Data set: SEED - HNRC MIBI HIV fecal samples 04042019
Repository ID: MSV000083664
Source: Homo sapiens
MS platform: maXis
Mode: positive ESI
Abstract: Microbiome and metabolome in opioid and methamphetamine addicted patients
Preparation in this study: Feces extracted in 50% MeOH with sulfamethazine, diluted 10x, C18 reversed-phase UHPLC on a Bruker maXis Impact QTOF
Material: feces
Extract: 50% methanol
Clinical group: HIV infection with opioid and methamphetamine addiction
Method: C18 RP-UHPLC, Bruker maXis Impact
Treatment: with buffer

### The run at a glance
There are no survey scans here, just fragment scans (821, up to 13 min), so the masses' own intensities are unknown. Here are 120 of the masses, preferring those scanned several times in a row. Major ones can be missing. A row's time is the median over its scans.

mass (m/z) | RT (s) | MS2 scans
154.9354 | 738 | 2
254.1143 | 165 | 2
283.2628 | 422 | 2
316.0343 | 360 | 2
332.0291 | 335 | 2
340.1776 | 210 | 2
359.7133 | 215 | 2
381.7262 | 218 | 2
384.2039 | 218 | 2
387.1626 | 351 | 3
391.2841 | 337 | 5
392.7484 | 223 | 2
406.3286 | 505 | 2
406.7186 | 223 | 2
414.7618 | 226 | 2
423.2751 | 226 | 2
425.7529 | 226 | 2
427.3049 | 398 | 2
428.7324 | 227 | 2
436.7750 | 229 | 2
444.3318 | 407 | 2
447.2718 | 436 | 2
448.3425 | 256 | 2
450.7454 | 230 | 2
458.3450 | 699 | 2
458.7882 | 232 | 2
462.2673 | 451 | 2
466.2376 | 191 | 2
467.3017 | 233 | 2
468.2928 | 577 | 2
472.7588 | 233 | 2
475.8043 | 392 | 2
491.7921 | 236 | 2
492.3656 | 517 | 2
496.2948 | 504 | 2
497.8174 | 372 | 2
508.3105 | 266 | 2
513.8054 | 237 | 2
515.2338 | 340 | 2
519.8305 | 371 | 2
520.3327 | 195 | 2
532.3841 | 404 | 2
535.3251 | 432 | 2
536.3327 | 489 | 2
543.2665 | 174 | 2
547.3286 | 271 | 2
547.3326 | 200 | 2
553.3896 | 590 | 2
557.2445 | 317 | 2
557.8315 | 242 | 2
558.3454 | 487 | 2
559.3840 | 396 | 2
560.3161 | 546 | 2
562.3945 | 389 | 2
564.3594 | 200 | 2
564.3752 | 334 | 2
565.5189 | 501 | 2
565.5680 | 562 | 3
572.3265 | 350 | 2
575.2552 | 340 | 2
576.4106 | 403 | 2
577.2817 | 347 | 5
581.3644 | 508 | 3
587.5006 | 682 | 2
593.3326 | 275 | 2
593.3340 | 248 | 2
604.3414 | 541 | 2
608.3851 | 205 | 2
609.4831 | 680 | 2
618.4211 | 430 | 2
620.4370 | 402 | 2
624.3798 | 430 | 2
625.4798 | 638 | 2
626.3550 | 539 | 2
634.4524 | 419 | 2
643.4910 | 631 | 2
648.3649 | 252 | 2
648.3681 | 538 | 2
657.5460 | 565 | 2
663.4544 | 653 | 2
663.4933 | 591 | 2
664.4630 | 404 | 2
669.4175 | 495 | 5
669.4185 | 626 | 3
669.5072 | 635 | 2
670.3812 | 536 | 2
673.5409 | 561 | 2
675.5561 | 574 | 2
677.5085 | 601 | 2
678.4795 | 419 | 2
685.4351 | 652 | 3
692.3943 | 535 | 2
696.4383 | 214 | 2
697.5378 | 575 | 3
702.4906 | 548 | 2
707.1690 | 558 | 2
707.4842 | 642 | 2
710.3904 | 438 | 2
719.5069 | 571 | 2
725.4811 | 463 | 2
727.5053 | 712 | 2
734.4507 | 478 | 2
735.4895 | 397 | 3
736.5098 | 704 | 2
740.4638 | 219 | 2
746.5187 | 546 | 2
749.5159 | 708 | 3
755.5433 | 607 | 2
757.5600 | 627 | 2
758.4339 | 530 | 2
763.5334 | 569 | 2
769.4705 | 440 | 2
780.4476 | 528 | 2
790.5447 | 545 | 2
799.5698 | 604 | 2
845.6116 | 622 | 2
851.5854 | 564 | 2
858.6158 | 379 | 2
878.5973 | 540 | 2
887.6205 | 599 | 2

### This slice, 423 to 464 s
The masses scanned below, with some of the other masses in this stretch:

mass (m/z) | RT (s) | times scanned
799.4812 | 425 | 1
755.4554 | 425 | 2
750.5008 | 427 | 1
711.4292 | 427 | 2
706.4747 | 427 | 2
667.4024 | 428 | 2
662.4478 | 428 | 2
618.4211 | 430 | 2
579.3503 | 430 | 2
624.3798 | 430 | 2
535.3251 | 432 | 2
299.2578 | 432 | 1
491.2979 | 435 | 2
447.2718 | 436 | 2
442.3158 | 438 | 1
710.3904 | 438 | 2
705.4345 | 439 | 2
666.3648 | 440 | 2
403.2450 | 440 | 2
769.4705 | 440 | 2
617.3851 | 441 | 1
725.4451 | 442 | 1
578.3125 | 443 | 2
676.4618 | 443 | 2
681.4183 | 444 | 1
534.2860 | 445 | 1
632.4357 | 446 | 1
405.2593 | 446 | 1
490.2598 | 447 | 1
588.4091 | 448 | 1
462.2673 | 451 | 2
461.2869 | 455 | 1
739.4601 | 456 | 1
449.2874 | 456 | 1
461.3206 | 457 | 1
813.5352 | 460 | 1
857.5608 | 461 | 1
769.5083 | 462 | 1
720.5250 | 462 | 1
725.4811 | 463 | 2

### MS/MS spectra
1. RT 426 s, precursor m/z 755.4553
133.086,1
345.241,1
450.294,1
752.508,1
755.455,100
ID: C38H68NaO13+; most likely C38H68O13 as [M+Na]+. No structure assigned. This ion alone may not settle the call. (p = 0.88).
Assigned peaks:
  m/z 133.086 C6H13O3+
  m/z 345.241 C22H33O3+
  m/z 755.455 C38H68NaO13+ precursor

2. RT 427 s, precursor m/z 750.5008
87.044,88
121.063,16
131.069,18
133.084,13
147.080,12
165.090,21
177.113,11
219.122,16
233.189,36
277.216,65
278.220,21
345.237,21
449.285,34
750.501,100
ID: Appears at about the same time as scan 1, and together they fit one molecule, C38H68O13, as [M+Na]+ there and [M+NH4]+ here. Tentatively CCCCCCCCc1ccc(OCCOCCOCCOCCOCCOCCOCCOCCOCCOCCOCCOC(C)=O)cc1 or a related isomer (C38H68O13, [M+NH4]+). (p = 0.51).
Assigned peaks:
  m/z 87.044 C4H7O2+
  m/z 131.069 C6H11O3+
  m/z 147.080 C10H11O+
  m/z 165.090 C10H13O2+
  m/z 219.122 C10H19O5+
  m/z 233.189 C16H25O+
  m/z 277.216 C18H29O2+
  m/z 750.501 C38H72NO13+ precursor

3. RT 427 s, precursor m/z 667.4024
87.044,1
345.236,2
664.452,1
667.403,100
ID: The ion is C34H60NaO11+. This ion alone may not settle the call.

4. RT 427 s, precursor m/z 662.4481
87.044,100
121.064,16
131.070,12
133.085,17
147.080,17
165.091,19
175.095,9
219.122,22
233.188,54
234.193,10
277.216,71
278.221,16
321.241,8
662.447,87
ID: Tentatively CCCCCCCCc1ccc(OCCOCCOCCOCCOCCOCCOCCOCCOCCOC(C)=O)cc1 or a related isomer (C34H60O11, [M+NH4]+). (p = 0.52).
Chance of each structure for C34H60O11 [M+NH4]+:
  CCCCCCCCc1ccc(OCCOCCOCCOCCOCCOCCOCCOCCOCCOC(C)=O)cc1 (0.22)
  CC(=O)OCCOCCOCCOCCOCCOCCOCCOCCOCCOc1ccc(C(C)(C)CC(C)(C)C)cc1 (in silico) (0.06)
  other (0.72)
Assigned peaks:
  m/z 87.044 C4H7O2+
  m/z 121.064 C8H9O+
  m/z 131.070 C6H11O3+
  m/z 133.085 C6H13O3+
  m/z 147.080 C10H11O+
  m/z 165.091 C10H13O2+
  m/z 175.095 C8H15O4+
  m/z 219.122 C10H19O5+
  m/z 233.188 C16H25O+
  m/z 277.216 C18H29O2+
  m/z 321.241 C20H33O3+
  m/z 662.447 C34H64NO11+ precursor

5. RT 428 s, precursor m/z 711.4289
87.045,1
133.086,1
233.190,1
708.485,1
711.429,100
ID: The ion is C36H64NaO12+. This ion alone may not settle the call.

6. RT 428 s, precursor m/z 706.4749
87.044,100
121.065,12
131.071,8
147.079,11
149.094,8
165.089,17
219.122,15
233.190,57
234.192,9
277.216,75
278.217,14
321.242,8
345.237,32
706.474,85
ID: C36H68NO12+; most likely C36H64O12 as [M+NH4]+. No structure assigned. (p = 0.97).
Chance of each structure for C36H64O12 [M+NH4]+:
  CCCCCCCCc1ccc(OCCOCCOCCOCCOCCOCCOCCOCCOCCOCCOC(C)=O)cc1 (0.20)
  CC(=O)OCCOCCOCCOCCOCCOCCOCCOCCOCCOCCOc1ccc(C(C)(C)CC(C)(C)C)cc1 (in silico) (0.13)
  other (0.67)
Assigned peaks:
  m/z 87.044 C4H7O2+
  m/z 121.065 C8H9O+
  m/z 131.071 C6H11O3+
  m/z 219.122 C10H19O5+
  m/z 233.190 C16H25O+
  m/z 277.216 C18H29O2+
  m/z 321.242 C20H33O3+
  m/z 706.474 C36H68NO12+ precursor

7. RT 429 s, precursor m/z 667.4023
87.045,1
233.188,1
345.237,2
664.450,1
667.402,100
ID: Appears at about the same time as scan 4, and the two masses fit one molecule, C34H60O11, as [M+NH4]+ there and [M+Na]+ here. The ion is then C34H60NaO11+.

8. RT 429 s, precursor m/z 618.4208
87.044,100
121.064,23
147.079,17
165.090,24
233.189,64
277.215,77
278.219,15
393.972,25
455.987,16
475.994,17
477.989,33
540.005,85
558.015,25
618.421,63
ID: Tentatively CCCCCCCCc1ccc(OCCOCCOCCOCCOCCOCCOCCOCCOC(C)=O)cc1 or a related isomer (C32H56O10, [M+NH4]+). (p = 0.51).
Chance of each structure for C32H56O10 [M+NH4]+:
  CCCCCCCCc1ccc(OCCOCCOCCOCCOCCOCCOCCOCCOC(C)=O)cc1 (0.28)
  CC(=O)OCCOCCOCCOCCOCCOCCOCCOCCOc1ccc(C(C)(C)CC(C)(C)C)cc1 (in silico) (0.11)
  other (0.61)
Assigned peaks:
  m/z 87.044 C4H7O2+
  m/z 121.064 C8H9O+
  m/z 147.079 C10H11O+
  m/z 165.090 C10H13O2+
  m/z 233.189 C16H25O+
  m/z 277.215 C18H29O2+
  m/z 618.421 C32H60NO10+ precursor

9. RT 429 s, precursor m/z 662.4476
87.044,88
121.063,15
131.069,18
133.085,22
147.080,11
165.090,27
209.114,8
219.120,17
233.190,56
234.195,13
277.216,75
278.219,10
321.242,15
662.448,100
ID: Tentatively CCCCCCCCc1ccc(OCCOCCOCCOCCOCCOCCOCCOCCOCCOC(C)=O)cc1 or a related isomer (C34H60O11, [M+NH4]+). (p = 0.52).
Chance of each structure for C34H60O11 [M+NH4]+:
  CCCCCCCCc1ccc(OCCOCCOCCOCCOCCOCCOCCOCCOCCOC(C)=O)cc1 (0.22)
  CC(=O)OCCOCCOCCOCCOCCOCCOCCOCCOCCOc1ccc(C(C)(C)CC(C)(C)C)cc1 (in silico) (0.06)
  other (0.72)
Assigned peaks:
  m/z 87.044 C4H7O2+
  m/z 121.063 C8H9O+
  m/z 131.069 C6H11O3+
  m/z 133.085 C6H13O3+
  m/z 147.080 C10H11O+
  m/z 165.090 C10H13O2+
  m/z 233.190 C16H25O+
  m/z 277.216 C18H29O2+
  m/z 321.242 C20H33O3+
  m/z 662.448 C34H64NO11+ precursor

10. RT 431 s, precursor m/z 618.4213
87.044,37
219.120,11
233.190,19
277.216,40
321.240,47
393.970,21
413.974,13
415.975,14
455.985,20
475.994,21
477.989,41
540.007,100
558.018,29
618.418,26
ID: The ion is C32H60NO10+. Much of the strong signal is not assigned to this ion.

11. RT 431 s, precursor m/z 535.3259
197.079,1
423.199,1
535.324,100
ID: Best ion formula, uncertain: C28H48NaO8+. This scan alone may not settle the call. (p = 0.81).
Assigned peaks:
  m/z 197.079 C10H13O4+
  m/z 423.199 C20H32NaO8+ loss of C8H16
  m/z 535.324 C28H48NaO8+ precursor

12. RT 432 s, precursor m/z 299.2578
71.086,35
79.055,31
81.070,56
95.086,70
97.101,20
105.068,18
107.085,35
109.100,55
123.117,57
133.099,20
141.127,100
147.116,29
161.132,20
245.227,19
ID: Tentatively 10-Oxooctadecanoic acid, CCCCCCCCC(=O)CCCCCCCCC(=O)O (C18H34O3, [M+H]+). (p = 0.65). Likely class: Fatty Acyls.
Chance of each structure for C18H34O3 [M+H]+:
  10-Oxooctadecanoic acid, CCCCCCCCC(=O)CCCCCCCCC(=O)O (0.65)
  other (0.35)
Assigned peaks:
  m/z 71.086 C5H11+
  m/z 79.055 C6H7+
  m/z 81.070 C6H9+
  m/z 95.086 C7H11+
  m/z 97.101 C7H13+
  m/z 107.085 C8H11+
  m/z 109.100 C8H13+ loss of C10H22O3
  m/z 123.117 C9H15+ loss of C9H20O3
  m/z 141.127 C9H17O+ loss of C9H18O2
  m/z 147.116 C11H15+
  m/z 161.132 C12H17+

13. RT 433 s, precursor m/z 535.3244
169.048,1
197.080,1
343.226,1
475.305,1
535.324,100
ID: Best ion formula, uncertain: C28H48NaO8+. This scan alone may not settle the call. (p = 0.82).
Assigned peaks:
  m/z 169.048 C8H9O4+
  m/z 197.080 C10H13O4+
  m/z 475.305 C28H43O6+
  m/z 535.324 C28H48NaO8+ precursor

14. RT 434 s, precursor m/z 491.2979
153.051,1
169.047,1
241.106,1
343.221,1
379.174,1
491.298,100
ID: C26H44NaO7+; most likely C26H44O7 as [M+Na]+. No structure assigned. (p = 0.72).
Assigned peaks:
  m/z 153.051 C6H10NaO3+
  m/z 169.047 C6H10NaO4+
  m/z 241.106 C12H17O5+
  m/z 491.298 C26H44NaO7+ precursor

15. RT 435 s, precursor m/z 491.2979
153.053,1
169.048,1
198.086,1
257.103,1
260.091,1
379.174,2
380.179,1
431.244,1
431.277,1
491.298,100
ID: Best ion formula, uncertain: C26H44NaO7+. This scan alone may not settle the call.

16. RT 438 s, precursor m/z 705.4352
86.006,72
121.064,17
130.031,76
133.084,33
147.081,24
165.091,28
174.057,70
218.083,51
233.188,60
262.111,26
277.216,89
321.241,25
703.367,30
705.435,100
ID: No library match. No confident formula. Low-mass fragments fit 165.091 C10H13O2+, 121.064 C8H9O+.

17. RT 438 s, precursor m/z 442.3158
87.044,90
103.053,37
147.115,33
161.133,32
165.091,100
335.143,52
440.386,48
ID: Best ion formula, uncertain: C24H44NO6+. (p = 0.72).
Assigned peaks:
  m/z 87.044 C4H7O2+
  m/z 161.133 C12H17+
  m/z 165.091 C10H13O2+

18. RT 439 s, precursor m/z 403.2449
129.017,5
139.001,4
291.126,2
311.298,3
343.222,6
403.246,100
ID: The ion is C22H36NaO5+.

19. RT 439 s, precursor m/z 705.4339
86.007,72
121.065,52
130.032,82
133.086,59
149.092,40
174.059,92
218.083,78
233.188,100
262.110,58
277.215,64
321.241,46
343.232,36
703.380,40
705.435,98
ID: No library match. No confident formula. Low-mass fragments fit 133.086 C6H13O3+, 121.065 C8H9O+. Possible markers: 133.086 (polyethylene glycol unit).

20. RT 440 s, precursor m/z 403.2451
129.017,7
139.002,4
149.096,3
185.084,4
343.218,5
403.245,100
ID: Best ion formula, uncertain: C22H36NaO5+. (p = 0.87).
Chance of each structure for C22H36O5 [M+Na]+:
  C=C1CCC(C(C)C)C2C1C1CC(C)(O)C(OC(C)=O)CCC(C)(O)C2O1 (0.10)
  CC(=O)OC1(C)CCC(C(C)C)C2C3OC(CC4(C)OC3(C)CCC4O)C21 (0.08)
  CC(=O)OCC=C(CO)CCC1OC1(C)CCC=C(C)C(=O)CCC(C)C (in silico) (0.06)
  other (0.76)
Assigned peaks:
  m/z 129.017 C5H5O4+
  m/z 149.096 C10H13O+
  m/z 403.245 C22H36NaO5+ precursor

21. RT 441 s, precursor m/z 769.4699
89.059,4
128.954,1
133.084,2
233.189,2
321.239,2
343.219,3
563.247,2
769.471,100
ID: The ion is C39H70NaO13+. This ion alone may not settle the call.

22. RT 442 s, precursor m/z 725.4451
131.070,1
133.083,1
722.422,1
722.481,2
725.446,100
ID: The ion is C37H66NaO12+. This ion alone may not settle the call.

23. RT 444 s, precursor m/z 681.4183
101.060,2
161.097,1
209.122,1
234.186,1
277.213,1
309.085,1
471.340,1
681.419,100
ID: Best ion formula, uncertain: C37H61O11+. This scan alone may not settle the call.

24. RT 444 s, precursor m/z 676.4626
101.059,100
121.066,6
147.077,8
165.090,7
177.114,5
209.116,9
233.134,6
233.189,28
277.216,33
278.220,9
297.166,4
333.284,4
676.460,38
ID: C35H66NO11+; most likely C35H62O11 as [M+NH4]+. No structure assigned. (p = 0.97). Likely class: Benzene and substituted derivatives.
Chance of each structure for C35H62O11 [M+NH4]+:
  CCC(=O)OCCOCCOCCOCCOCCOCCOCCOCCOCCOc1ccc(C(C)(C)CC(C)(C)C)cc1 (in silico) (0.11)
  other (0.89)
Assigned peaks:
  m/z 101.059 C5H9O2+
  m/z 165.090 C10H13O2+
  m/z 209.116 C12H17O3+
  m/z 233.189 C16H25O+
  m/z 277.216 C18H29O2+
  m/z 676.460 C35H66NO11+ precursor

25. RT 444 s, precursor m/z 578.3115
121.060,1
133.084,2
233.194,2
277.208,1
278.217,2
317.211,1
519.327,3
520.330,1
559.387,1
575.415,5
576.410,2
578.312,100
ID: Best ion formula, uncertain: C29H49NNaO7S+. This ion alone may not settle the call.

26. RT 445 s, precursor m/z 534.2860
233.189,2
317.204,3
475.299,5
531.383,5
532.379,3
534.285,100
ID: Best ion formula, uncertain: C27H45NNaO6S+. This scan alone may not settle the call.

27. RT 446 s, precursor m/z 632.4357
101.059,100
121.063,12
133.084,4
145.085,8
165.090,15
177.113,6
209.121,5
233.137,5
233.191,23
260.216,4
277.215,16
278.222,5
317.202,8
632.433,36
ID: C33H62NO10+; most likely C33H58O10 as [M+NH4]+. No structure assigned. (p = 0.97).
Chance of each structure for C33H58O10 [M+NH4]+:
  CCC(=O)OCCOCCOCCOCCOCCOCCOCCOCCOc1ccc(C(C)(C)CC(C)(C)C)cc1 (in silico) (0.08)
  CCCCCCCCc1ccc(OCCOCCOCCOCCOCCOCCOCCOCCC(=O)OCC)cc1 (0.03)
  other (0.89)
Assigned peaks:
  m/z 101.059 C5H9O2+
  m/z 121.063 C8H9O+
  m/z 145.085 C7H13O3+
  m/z 165.090 C10H13O2+
  m/z 177.113 C8H17O4+
  m/z 233.137 C11H21O5+
  m/z 277.215 C18H29O2+
  m/z 632.433 C33H62NO10+ precursor

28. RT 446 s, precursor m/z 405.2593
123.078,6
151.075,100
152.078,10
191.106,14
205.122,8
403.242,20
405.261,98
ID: Best ion formula, uncertain: C22H38NaO5+. This scan alone may not settle the call. (p = 0.61).
Chance of each structure for C22H38O5 [M+Na]+:
  misoprostol, CCCCC(C)(O)CC=CC1C(O)CC(=O)C1CCCCCCC(=O)OC (0.14)
  4-(12-hydroxyoctadec-9-enoxy)-4-oxobut-2-enoic acid, CCCCCCC(O)CC=CCCCCCCCCOC(=O)C=CC(=O)O (0.03)
  other (0.83)
Assigned peaks:
  m/z 123.078 C6H12NaO+
  m/z 151.075 C9H11O2+
  m/z 191.106 C12H15O2+
  m/z 205.122 C13H17O2+
  m/z 405.261 C22H38NaO5+ precursor

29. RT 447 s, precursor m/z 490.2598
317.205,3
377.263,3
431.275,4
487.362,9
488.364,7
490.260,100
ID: Best ion formula, uncertain: C25H41NNaO5S+. This ion alone may not settle the call.

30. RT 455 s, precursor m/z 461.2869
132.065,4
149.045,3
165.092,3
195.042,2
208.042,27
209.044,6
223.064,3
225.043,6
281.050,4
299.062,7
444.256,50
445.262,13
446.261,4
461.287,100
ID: Reads as siloxane background ion. This scan alone may not settle the call. (p = 0.93)

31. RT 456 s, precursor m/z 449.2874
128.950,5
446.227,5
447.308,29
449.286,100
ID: Best ion formula, uncertain: C24H42NaO6+. This ion alone may not settle the call.

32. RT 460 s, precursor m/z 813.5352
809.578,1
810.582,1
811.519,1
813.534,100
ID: Best ion formula, uncertain: C42H78NaO13+. This ion alone may not settle the call.

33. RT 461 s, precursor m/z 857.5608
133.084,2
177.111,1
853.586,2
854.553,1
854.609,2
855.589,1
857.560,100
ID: Best ion formula, uncertain: C44H82NaO14+. This ion alone may not settle the call.

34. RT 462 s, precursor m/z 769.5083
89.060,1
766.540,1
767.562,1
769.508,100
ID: Best ion formula, uncertain: C40H74NaO12+. This ion alone may not settle the call.

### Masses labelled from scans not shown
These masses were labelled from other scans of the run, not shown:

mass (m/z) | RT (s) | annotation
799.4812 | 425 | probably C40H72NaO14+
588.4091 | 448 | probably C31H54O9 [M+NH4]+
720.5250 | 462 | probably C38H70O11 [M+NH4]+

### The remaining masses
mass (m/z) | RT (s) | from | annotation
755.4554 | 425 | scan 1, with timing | probably [M+Na]+ of the molecule that gives 750.5008 (C38H68O13), usually a lab contaminant
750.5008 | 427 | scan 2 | tentatively CCCCCCCCc1ccc(OCCOCCOCCOCCOCCOCCOCCOCCOCCOCCOCCOC(C)=O)cc1 or an isomer, C38H68O13 [M+NH4]+, usually a lab contaminant
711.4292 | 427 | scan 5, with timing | probably [M+Na]+ of the molecule that gives 706.4747 (C36H64O12)
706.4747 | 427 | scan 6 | probably C36H64O12 [M+NH4]+
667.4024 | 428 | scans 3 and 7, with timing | probably [M+Na]+ of the molecule that gives 662.4478 (C34H60O11), usually a lab contaminant
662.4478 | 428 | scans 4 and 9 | tentatively CCCCCCCCc1ccc(OCCOCCOCCOCCOCCOCCOCCOCCOCCOC(C)=O)cc1 or an isomer, C34H60O11 [M+NH4]+, usually a lab contaminant
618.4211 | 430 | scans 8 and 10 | tentatively CCCCCCCCc1ccc(OCCOCCOCCOCCOCCOCCOCCOCCOC(C)=O)cc1 or an isomer, C32H56O10 [M+NH4]+, usually a lab contaminant
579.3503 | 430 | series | likely a PEG-type polymer or detergent, one of a series with steps of C2H4O
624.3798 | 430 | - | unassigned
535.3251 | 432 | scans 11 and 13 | tentatively C28H48NaO8+, in a PEG-type series, so probably a contaminant
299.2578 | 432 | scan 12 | tentatively 10-Oxooctadecanoic acid, C18H34O3 [M+H]+
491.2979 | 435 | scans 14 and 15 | probably C26H44O7 [M+Na]+, in a PEG-type series, so probably a contaminant
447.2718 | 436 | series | likely a PEG-type polymer or detergent, one of a series with steps of C2H4O
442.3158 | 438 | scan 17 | tentatively C24H44NO6+
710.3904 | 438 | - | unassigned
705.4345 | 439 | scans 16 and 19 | unassigned
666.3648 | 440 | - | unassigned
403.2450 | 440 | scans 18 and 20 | probably C22H36NaO5+, in a PEG-type series, so probably a contaminant
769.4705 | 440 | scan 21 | probably C39H70NaO13+
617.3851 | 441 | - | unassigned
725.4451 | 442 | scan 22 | probably C37H66NaO12+
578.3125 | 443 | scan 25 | tentatively C29H49NNaO7S+
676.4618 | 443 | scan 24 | probably C35H62O11 [M+NH4]+
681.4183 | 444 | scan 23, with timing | tentatively C37H61O11+, though it may just be [M+Na]+ of the molecule that gives 676.4618 (C35H62O11)
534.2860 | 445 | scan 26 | tentatively C27H45NNaO6S+
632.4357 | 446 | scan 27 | probably C33H58O10 [M+NH4]+
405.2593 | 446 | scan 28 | tentatively C22H38NaO5+
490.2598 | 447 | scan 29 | tentatively C25H41NNaO5S+
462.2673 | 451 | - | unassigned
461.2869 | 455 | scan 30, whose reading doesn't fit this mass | unassigned
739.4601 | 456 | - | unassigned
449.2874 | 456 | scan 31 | tentatively C24H42NaO6+
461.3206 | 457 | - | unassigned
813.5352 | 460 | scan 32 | tentatively C42H78NaO13+, in a PEG-type series, so probably a contaminant
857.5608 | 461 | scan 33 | tentatively C44H82NaO14+, in a PEG-type series, so probably a contaminant
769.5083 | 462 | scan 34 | tentatively C40H74NaO12+, in a PEG-type series, so probably a contaminant
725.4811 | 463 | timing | probably [M+Na]+ of the molecule that gives 720.5250 (C38H70O11)

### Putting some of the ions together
- At 427 s, 2 masses probably come from one molecule, tentatively CCCCCCCCc1ccc(OCCOCCOCCOCCOCCOCCOCCOCCOCCOCCOCCOC(C)=O)cc1 or an isomer (C38H68O13), usually a lab contaminant: 750.5008 [M+NH4]+ and 755.4554 [M+Na]+.
- At 427 s, 2 masses probably come from one molecule, C36H64O12: 706.4747 [M+NH4]+ and 711.4292 [M+Na]+.
- At 428 s, 2 masses probably come from one molecule, tentatively CCCCCCCCc1ccc(OCCOCCOCCOCCOCCOCCOCCOCCOCCOC(C)=O)cc1 or an isomer (C34H60O11), usually a lab contaminant: 662.4478 [M+NH4]+ and 667.4024 [M+Na]+.
- At 462 s, 2 masses probably come from one molecule, C38H70O11: 720.5250 [M+NH4]+ and 725.4811 [M+Na]+.